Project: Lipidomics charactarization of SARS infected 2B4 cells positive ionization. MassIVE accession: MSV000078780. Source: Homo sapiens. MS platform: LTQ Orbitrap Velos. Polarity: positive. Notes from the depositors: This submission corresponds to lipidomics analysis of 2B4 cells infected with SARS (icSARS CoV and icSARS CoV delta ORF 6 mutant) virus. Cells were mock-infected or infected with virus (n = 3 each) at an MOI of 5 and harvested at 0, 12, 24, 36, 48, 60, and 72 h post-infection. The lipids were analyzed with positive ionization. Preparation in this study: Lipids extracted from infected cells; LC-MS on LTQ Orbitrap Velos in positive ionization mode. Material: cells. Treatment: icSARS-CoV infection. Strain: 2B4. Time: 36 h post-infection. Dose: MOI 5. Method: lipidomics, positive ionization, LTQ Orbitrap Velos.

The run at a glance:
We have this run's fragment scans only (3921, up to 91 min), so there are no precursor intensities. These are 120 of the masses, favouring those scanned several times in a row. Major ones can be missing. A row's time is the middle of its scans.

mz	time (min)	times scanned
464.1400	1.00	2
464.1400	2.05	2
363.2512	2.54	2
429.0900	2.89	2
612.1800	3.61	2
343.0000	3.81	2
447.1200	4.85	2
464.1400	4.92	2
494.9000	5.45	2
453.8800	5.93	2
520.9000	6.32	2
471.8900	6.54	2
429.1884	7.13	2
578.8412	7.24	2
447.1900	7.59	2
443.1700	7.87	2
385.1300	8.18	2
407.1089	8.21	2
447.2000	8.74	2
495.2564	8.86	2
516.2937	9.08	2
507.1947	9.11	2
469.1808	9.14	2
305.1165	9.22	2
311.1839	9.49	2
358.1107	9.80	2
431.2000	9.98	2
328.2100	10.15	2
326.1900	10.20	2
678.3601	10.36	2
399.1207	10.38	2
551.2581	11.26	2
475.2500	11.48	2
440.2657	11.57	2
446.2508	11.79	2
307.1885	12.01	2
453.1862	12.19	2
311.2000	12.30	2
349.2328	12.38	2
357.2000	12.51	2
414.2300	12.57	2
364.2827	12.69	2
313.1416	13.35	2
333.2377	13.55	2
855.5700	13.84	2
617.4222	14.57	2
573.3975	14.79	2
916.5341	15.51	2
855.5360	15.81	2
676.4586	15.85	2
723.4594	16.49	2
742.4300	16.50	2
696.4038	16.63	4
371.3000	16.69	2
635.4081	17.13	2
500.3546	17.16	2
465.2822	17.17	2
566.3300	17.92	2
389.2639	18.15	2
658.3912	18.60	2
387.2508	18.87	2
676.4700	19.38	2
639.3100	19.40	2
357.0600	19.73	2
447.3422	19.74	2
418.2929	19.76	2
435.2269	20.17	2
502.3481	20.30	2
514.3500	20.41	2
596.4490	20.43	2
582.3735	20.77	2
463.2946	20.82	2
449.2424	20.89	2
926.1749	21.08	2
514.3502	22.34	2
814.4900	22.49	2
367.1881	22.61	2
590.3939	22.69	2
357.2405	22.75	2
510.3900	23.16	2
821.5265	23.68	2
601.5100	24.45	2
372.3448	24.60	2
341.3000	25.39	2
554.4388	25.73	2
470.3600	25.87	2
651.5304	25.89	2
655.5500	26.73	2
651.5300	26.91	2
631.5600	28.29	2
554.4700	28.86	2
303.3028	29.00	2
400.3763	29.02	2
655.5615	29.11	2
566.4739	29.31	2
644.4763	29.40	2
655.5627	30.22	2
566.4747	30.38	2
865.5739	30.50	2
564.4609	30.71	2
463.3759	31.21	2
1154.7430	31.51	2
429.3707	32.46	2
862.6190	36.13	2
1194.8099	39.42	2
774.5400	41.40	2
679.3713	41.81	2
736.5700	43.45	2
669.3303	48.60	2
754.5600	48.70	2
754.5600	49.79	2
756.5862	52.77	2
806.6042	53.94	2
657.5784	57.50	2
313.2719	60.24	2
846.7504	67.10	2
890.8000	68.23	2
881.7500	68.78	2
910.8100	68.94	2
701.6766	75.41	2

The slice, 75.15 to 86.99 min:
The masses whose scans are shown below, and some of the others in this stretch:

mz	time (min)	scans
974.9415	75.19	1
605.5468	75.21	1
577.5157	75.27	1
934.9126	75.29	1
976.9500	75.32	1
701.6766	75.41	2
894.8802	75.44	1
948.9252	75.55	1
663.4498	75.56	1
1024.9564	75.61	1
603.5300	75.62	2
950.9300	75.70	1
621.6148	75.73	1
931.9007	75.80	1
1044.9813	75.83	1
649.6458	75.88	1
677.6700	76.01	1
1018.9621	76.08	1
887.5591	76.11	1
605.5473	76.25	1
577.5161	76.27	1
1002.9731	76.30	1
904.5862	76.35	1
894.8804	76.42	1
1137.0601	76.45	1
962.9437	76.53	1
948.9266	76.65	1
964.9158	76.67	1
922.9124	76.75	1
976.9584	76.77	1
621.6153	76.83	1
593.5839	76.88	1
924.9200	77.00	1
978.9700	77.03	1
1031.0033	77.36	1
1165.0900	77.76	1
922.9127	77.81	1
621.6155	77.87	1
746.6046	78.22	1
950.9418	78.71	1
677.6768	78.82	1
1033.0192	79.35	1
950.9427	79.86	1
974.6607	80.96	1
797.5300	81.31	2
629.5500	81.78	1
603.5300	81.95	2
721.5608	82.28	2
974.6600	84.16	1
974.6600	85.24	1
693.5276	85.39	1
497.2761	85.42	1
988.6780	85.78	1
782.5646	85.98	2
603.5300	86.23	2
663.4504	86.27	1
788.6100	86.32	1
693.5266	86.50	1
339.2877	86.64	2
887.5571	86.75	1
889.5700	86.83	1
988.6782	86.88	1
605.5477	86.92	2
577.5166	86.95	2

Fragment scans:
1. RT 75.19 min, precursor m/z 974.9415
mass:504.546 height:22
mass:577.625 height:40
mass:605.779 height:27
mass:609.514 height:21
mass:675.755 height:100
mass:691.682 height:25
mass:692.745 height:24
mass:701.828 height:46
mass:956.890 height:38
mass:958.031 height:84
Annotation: Best ion formula, uncertain: C63H124NO5+.

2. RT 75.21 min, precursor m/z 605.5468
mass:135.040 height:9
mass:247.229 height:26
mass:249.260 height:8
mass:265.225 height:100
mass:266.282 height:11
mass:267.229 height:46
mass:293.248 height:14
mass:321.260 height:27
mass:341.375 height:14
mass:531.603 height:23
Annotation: The ion is C39H73O4+. A better scan would help confirm this.

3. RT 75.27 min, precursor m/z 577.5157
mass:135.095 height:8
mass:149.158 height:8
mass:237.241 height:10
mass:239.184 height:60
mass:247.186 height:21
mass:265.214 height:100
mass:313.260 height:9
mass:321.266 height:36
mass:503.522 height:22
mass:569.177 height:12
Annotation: Best ion formula, uncertain: C37H69O4+.

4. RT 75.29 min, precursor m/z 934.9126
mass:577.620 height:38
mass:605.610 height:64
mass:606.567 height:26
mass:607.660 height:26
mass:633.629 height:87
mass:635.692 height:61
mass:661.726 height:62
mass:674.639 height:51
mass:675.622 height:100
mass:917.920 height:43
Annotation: Best ion formula, uncertain: C60H120NO5+. A better scan would help confirm this.

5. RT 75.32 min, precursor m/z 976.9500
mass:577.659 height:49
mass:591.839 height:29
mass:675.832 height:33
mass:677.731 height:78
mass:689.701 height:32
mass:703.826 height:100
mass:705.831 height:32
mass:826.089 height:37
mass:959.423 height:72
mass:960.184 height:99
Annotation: Best ion formula, uncertain: C63H124NO5+. The selected precursor is its M+2 isotope peak.

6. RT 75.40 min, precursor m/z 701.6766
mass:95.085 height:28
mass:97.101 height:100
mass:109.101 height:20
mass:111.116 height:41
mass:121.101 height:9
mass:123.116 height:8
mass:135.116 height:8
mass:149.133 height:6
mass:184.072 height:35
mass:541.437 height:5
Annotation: By mass alone: 135.116 C10H15+, 123.116 C9H15+, 121.101 C9H13+, 111.116 C8H15+, 109.101 C8H13+, 97.101 C7H13+, 95.085 C7H11+. No formula scored well. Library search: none.

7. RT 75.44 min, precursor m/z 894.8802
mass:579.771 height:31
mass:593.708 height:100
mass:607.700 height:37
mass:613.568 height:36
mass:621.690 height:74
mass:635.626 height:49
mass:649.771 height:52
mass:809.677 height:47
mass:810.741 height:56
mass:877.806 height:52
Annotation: Best ion formula, uncertain: C57H116NO5+.

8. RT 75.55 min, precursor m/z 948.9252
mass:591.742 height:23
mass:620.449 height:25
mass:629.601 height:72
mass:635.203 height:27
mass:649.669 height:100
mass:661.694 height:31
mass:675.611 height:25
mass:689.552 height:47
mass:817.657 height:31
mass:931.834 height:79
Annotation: Best ion formula, uncertain: C61H122NO5+. A better scan would help confirm this.

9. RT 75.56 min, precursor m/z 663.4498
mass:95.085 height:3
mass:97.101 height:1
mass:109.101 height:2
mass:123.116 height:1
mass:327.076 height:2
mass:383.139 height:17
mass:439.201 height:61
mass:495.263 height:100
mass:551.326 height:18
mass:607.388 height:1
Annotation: Likely Tris(2,4-di-tert-butylphenyl)phosphate, CC(C)(C)c1ccc(OP(=O)(Oc2ccc(C(C)(C)C)cc2C(C)(C)C)Oc2ccc(C(C)(C)C)cc2C(C)(C)C)c(C(C)(C)C)c1 or a close isomer (C42H63O4P, [M+H]+). Class: Organic phosphoric acids and derivatives.
Candidates for C42H63O4P [M+H]+, with the chance of each:
- 0.43 Tris(2,4-di-tert-butylphenyl)phosphate, CC(C)(C)c1ccc(OP(=O)(Oc2ccc(C(C)(C)C)cc2C(C)(C)C)Oc2ccc(C(C)(C)C)cc2C(C)(C)C)c(C(C)(C)C)c1
- 0.03 tris(3,5-ditert-butylphenyl) phosphate, CC(C)(C)c1cc(OP(=O)(Oc2cc(C(C)(C)C)cc(C(C)(C)C)c2)Oc2cc(C(C)(C)C)cc(C(C)(C)C)c2)cc(C(C)(C)C)c1
- 0.54 none of these
Fragment ions:
- 383.139 = C22H24O4P+
- 439.201 = C26H32O4P+
- 495.263 = C30H40O4P+
- 551.326 = C34H48O4P+

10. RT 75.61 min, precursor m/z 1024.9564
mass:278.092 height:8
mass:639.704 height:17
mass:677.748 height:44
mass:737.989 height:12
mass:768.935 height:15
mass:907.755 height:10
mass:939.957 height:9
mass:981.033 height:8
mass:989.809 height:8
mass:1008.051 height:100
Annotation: Best ion formula, uncertain: C67H126NO5+. A better scan would help confirm this.

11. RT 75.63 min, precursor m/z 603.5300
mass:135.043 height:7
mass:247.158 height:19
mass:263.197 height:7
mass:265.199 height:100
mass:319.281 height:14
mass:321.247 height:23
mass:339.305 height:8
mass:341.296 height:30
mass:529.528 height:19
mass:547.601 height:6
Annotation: The ion is C39H71O4+. A better scan would help confirm this. Much of the strong signal is not assigned to this ion.

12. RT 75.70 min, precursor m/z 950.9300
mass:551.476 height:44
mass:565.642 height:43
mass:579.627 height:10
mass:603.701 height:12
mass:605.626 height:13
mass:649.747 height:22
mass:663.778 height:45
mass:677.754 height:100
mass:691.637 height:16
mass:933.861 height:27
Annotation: Best ion formula, uncertain: C61H122NO5+. The selected precursor is its M+2 isotope peak.

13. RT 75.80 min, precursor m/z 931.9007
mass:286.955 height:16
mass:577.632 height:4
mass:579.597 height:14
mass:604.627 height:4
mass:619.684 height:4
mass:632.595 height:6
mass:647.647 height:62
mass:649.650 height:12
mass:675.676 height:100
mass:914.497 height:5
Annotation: Best ion formula, uncertain: C61H119O5+. A better scan would help confirm this. Much of the strong signal is not assigned to this ion.

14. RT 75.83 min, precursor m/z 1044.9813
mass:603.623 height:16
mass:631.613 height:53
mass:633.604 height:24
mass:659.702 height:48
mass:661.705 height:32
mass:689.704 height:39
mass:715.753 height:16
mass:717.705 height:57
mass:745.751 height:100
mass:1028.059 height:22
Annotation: Best ion formula, uncertain: C67H130NO6+. A better scan would help confirm this.

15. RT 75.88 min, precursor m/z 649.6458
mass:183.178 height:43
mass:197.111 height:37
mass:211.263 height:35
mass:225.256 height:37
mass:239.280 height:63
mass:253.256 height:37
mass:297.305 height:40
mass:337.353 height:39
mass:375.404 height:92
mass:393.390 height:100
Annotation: Best ion formula, uncertain: C43H85O3+. A better scan would help confirm this. Much of the strong signal is not assigned to this ion.

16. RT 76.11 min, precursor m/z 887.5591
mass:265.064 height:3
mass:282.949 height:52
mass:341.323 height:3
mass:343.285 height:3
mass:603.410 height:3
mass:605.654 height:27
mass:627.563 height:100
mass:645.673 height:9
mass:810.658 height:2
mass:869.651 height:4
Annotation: Likely formula C45H85O13P ([M+Na]+, ion C45H85NaO13P+). Class: Glycerophospholipids. A better scan would help confirm this.
Fragment ions:
- 627.563 = C40H76NaO3+

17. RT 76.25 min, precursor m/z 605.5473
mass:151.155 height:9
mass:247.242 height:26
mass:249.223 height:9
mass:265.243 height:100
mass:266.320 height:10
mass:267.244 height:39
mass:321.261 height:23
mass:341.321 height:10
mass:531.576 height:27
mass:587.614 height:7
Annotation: Best ion formula, uncertain: C39H73O4+.

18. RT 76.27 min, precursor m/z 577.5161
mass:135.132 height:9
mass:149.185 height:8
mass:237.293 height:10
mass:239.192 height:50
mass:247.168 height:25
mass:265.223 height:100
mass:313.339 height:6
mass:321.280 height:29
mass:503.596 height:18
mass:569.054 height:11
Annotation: Best ion formula, uncertain: C37H69O4+. A better scan would help confirm this.

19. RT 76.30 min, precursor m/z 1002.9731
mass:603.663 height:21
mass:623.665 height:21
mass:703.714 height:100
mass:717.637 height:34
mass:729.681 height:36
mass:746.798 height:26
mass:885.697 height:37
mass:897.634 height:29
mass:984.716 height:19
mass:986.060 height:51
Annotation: Best ion formula, uncertain: C65H128NO5+. A better scan would help confirm this.

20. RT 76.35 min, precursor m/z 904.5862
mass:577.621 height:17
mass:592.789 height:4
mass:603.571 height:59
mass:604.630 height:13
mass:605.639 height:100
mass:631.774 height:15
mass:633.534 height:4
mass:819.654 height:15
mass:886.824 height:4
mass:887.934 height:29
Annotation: Best ion formula, uncertain: C47H87NO13P+.

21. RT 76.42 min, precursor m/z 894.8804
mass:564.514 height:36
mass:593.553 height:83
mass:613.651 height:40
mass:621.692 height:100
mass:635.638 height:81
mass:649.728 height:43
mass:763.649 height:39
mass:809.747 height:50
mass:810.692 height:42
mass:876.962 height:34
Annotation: Best ion formula, uncertain: C57H116NO5+. A better scan would help confirm this.

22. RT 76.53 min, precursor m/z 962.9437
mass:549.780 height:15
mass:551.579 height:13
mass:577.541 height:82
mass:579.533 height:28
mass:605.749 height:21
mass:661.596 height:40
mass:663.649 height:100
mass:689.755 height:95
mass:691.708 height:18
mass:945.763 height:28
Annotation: Best ion formula, uncertain: C62H124NO5+. A better scan would help confirm this.

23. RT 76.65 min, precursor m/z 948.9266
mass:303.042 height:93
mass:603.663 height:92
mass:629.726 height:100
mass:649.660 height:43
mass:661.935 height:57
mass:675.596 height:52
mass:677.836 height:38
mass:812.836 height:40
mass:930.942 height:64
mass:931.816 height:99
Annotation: Best ion formula, uncertain: C61H122NO5+. A better scan would help confirm this.

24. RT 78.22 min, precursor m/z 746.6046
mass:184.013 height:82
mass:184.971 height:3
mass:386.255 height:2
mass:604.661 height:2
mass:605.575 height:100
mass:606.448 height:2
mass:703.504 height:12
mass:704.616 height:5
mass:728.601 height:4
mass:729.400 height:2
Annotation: Tentative formulas, best first: C42H85NO7P+ 0.14. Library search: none.

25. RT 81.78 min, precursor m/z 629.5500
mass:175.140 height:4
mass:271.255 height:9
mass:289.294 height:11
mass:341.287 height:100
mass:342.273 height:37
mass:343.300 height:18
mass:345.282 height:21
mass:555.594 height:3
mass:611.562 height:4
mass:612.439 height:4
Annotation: Best ion formula, uncertain: C38H77O4S+.
Fragment ions:
- 341.287 = C21H41OS+
- 343.300 = C21H43OS+
- 345.282 = C20H41O2S+

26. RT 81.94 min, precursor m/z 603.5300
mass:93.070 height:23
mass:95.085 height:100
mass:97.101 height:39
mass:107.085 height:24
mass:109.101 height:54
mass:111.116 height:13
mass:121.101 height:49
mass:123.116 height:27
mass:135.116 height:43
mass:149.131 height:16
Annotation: Likely formula C39H72O5 ([M+H-H2O]+, ion C39H71O4+). Class: Glycerolipids.
Fragment ions:
- 93.070 = C7H9+
- 95.085 = C7H11+
- 97.101 = C7H13+
- 107.085 = C8H11+
- 109.101 = C8H13+
- 111.116 = C8H15+
- 121.101 = C9H13+
- 123.116 = C9H15+
- 135.116 = C10H15+
- 149.131 = C11H17+

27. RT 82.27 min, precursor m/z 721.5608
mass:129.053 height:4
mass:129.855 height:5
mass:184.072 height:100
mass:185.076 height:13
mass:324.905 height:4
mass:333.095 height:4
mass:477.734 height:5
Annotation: Likely the lipid SM 37:4;O2 (C42H79N2O6P, [M+H-H2O]+).
Fragment ions:
- 184.072 = C5H15NO4P+

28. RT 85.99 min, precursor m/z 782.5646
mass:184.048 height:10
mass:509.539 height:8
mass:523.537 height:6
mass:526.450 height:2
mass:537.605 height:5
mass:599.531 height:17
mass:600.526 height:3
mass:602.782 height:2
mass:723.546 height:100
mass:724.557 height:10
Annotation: The ion is C42H82NNaO8P+. A better scan would help confirm this. Much of the strong signal is not assigned to this ion.

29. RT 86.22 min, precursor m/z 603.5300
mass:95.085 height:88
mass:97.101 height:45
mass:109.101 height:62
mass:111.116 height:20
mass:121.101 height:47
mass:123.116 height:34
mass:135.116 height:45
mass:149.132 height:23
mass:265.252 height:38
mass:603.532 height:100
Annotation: Likely formula C39H72O5 ([M+H-H2O]+, ion C39H71O4+). Class: Glycerolipids.
Fragment ions:
- 95.085 = C7H11+
- 97.101 = C7H13+
- 109.101 = C8H13+
- 111.116 = C8H15+
- 121.101 = C9H13+
- 123.116 = C9H15+
- 135.116 = C10H15+
- 149.132 = C11H17+
- 265.252 = C18H33O+
- 603.532 = C39H71O4+ (precursor)

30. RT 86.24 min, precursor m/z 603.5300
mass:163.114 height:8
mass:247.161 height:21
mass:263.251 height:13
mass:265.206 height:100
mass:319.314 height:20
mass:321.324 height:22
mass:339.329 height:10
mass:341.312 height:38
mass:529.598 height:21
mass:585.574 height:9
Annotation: The ion is C39H71O4+. A better scan would help confirm this. Much of the strong signal is not assigned to this ion.

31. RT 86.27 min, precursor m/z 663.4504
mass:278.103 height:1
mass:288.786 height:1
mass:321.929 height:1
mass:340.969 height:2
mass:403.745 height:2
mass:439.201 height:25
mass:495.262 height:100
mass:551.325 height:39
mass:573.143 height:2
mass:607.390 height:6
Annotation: Likely Tris(2,4-di-tert-butylphenyl)phosphate, CC(C)(C)c1ccc(OP(=O)(Oc2ccc(C(C)(C)C)cc2C(C)(C)C)Oc2ccc(C(C)(C)C)cc2C(C)(C)C)c(C(C)(C)C)c1 or a close isomer (C42H63O4P, [M+H]+). Class: Organic phosphoric acids and derivatives.
Candidates for C42H63O4P [M+H]+, with the chance of each:
- 0.43 Tris(2,4-di-tert-butylphenyl)phosphate, CC(C)(C)c1ccc(OP(=O)(Oc2ccc(C(C)(C)C)cc2C(C)(C)C)Oc2ccc(C(C)(C)C)cc2C(C)(C)C)c(C(C)(C)C)c1
- 0.04 tris(3,5-ditert-butylphenyl) phosphate, CC(C)(C)c1cc(OP(=O)(Oc2cc(C(C)(C)C)cc(C(C)(C)C)c2)Oc2cc(C(C)(C)C)cc(C(C)(C)C)c2)cc(C(C)(C)C)c1
- 0.53 none of these
Fragment ions:
- 439.201 = C26H32O4P+
- 495.262 = C30H40O4P+
- 551.325 = C34H48O4P+
- 607.390 = C38H56O4P+

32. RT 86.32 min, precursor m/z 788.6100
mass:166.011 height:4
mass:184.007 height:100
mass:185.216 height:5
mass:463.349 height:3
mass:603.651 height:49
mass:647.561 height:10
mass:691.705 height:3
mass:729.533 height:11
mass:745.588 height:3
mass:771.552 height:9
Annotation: Best ion formula, uncertain: C44H87NO8P+. A better scan would help confirm this.

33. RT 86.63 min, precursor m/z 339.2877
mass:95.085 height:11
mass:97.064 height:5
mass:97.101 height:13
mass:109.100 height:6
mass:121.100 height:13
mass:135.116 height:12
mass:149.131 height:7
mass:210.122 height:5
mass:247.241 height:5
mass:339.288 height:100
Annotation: The ion is C21H39O3+.
Fragment ions:
- 95.085 = C7H11+
- 97.064 = C6H9O+
- 97.101 = C7H13+
- 109.100 = C8H13+
- 121.100 = C9H13+
- 135.116 = C10H15+
- 247.241 = C18H31+
- 339.288 = C21H39O3+ (precursor)

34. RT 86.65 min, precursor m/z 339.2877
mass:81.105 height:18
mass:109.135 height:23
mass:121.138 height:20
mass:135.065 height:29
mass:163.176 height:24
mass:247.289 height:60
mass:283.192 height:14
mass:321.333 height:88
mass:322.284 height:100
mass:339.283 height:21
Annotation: Best ion formula, uncertain: C21H39O3+. A better scan would help confirm this. Much of the strong signal is not assigned to this ion.

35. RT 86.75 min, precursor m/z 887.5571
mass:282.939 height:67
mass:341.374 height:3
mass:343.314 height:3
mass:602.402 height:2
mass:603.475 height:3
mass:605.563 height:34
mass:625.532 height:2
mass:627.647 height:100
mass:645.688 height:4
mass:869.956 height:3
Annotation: Best ion formula, uncertain: C47H84O13P+. A better scan would help confirm this.

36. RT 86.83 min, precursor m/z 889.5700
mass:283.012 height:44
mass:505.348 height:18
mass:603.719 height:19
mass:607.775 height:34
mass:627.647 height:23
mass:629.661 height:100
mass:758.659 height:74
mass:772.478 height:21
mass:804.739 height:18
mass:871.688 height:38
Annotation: Best ion formula, uncertain: C47H84O13P+. The selected precursor is its M+2 isotope peak.

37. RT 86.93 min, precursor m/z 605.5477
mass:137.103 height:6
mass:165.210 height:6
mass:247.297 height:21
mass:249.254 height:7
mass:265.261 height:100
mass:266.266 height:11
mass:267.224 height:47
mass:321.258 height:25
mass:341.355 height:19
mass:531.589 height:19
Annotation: Best ion formula, uncertain: C39H73O4+.

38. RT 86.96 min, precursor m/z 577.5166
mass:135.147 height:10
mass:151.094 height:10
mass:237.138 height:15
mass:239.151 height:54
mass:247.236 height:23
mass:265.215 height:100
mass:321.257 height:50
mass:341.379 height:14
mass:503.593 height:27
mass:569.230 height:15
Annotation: Best ion formula, uncertain: C37H69O4+.

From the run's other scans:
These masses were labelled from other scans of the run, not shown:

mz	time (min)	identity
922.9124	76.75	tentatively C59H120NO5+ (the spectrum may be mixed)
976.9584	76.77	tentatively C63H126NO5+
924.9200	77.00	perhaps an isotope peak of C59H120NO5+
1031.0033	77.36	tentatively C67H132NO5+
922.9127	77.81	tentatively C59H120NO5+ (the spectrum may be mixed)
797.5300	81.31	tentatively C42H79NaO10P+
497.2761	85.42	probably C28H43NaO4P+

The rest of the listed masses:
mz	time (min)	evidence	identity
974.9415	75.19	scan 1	tentatively C63H124NO5+
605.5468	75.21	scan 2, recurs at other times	probably C39H73O4+ (perhaps background, or a peak's tail)
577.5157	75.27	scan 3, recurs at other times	tentatively C37H69O4+ (perhaps background, or a peak's tail)
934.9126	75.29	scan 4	tentatively C60H120NO5+
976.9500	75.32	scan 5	perhaps an isotope peak of C63H124NO5+
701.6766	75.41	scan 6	unknown
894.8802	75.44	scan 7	tentatively C57H116NO5+
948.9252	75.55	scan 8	tentatively C61H122NO5+
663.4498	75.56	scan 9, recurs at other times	likely Tris(2,4-di-tert-butylphenyl)phosphate or an isomer, C42H63O4P [M+H]+, usually a lab contaminant (perhaps background, or a peak's tail)
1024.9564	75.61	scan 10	tentatively C67H126NO5+
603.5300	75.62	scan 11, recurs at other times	probably C39H71O4+ (the spectrum may be mixed) (perhaps background, or a peak's tail)
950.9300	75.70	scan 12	perhaps an isotope peak of C61H122NO5+
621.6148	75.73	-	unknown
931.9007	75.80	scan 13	tentatively C61H119O5+ (the spectrum may be mixed)
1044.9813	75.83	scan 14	tentatively C67H130NO6+
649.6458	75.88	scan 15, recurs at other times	tentatively C43H85O3+ (the spectrum may be mixed) (perhaps background, or a peak's tail)
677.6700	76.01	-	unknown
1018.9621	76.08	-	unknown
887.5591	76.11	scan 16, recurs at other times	probably C45H85O13P [M+Na]+ (perhaps background, or a peak's tail)
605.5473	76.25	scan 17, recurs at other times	tentatively C39H73O4+ (perhaps background, or a peak's tail)
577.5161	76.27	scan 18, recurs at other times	tentatively C37H69O4+ (perhaps background, or a peak's tail)
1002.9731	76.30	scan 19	tentatively C65H128NO5+
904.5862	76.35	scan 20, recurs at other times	tentatively C47H87NO13P+ (perhaps background, or a peak's tail)
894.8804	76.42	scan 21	tentatively C57H116NO5+
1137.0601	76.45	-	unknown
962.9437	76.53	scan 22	tentatively C62H124NO5+
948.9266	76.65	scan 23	tentatively C61H122NO5+
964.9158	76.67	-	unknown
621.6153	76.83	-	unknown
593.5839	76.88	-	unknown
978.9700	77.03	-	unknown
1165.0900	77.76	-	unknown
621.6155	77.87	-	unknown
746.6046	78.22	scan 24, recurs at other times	unknown (perhaps background, or a peak's tail)
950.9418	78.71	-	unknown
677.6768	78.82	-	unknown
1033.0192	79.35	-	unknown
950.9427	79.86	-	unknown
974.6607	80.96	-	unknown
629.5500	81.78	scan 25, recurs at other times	tentatively C38H77O4S+ (perhaps background, or a peak's tail)
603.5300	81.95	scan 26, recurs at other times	probably C39H72O5 [M+H-H2O]+ (perhaps background, or a peak's tail)
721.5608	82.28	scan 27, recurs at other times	likely SM 37:4;O2, C42H79N2O6P [M+H-H2O]+ (perhaps background, or a peak's tail)
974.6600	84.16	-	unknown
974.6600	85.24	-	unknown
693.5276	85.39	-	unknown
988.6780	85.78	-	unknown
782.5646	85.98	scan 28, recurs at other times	probably C42H82NNaO8P+ (the spectrum may be mixed) (perhaps background, or a peak's tail)
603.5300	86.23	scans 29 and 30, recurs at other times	probably C39H72O5 [M+H-H2O]+ (perhaps background, or a peak's tail)
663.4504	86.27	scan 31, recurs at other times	likely Tris(2,4-di-tert-butylphenyl)phosphate or an isomer, C42H63O4P [M+H]+, usually a lab contaminant (perhaps background, or a peak's tail)
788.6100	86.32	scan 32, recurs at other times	tentatively C44H87NO8P+ (perhaps background, or a peak's tail)
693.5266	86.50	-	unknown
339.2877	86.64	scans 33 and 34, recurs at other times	C21H39O3+ (perhaps background, or a peak's tail)
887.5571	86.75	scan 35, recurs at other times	tentatively C47H84O13P+ (perhaps background, or a peak's tail)
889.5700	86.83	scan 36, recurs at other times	perhaps an isotope peak of C47H84O13P+ (perhaps background, or a peak's tail)
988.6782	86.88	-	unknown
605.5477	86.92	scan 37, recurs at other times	tentatively C39H73O4+ (perhaps background, or a peak's tail)
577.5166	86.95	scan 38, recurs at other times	tentatively C37H69O4+ (perhaps background, or a peak's tail)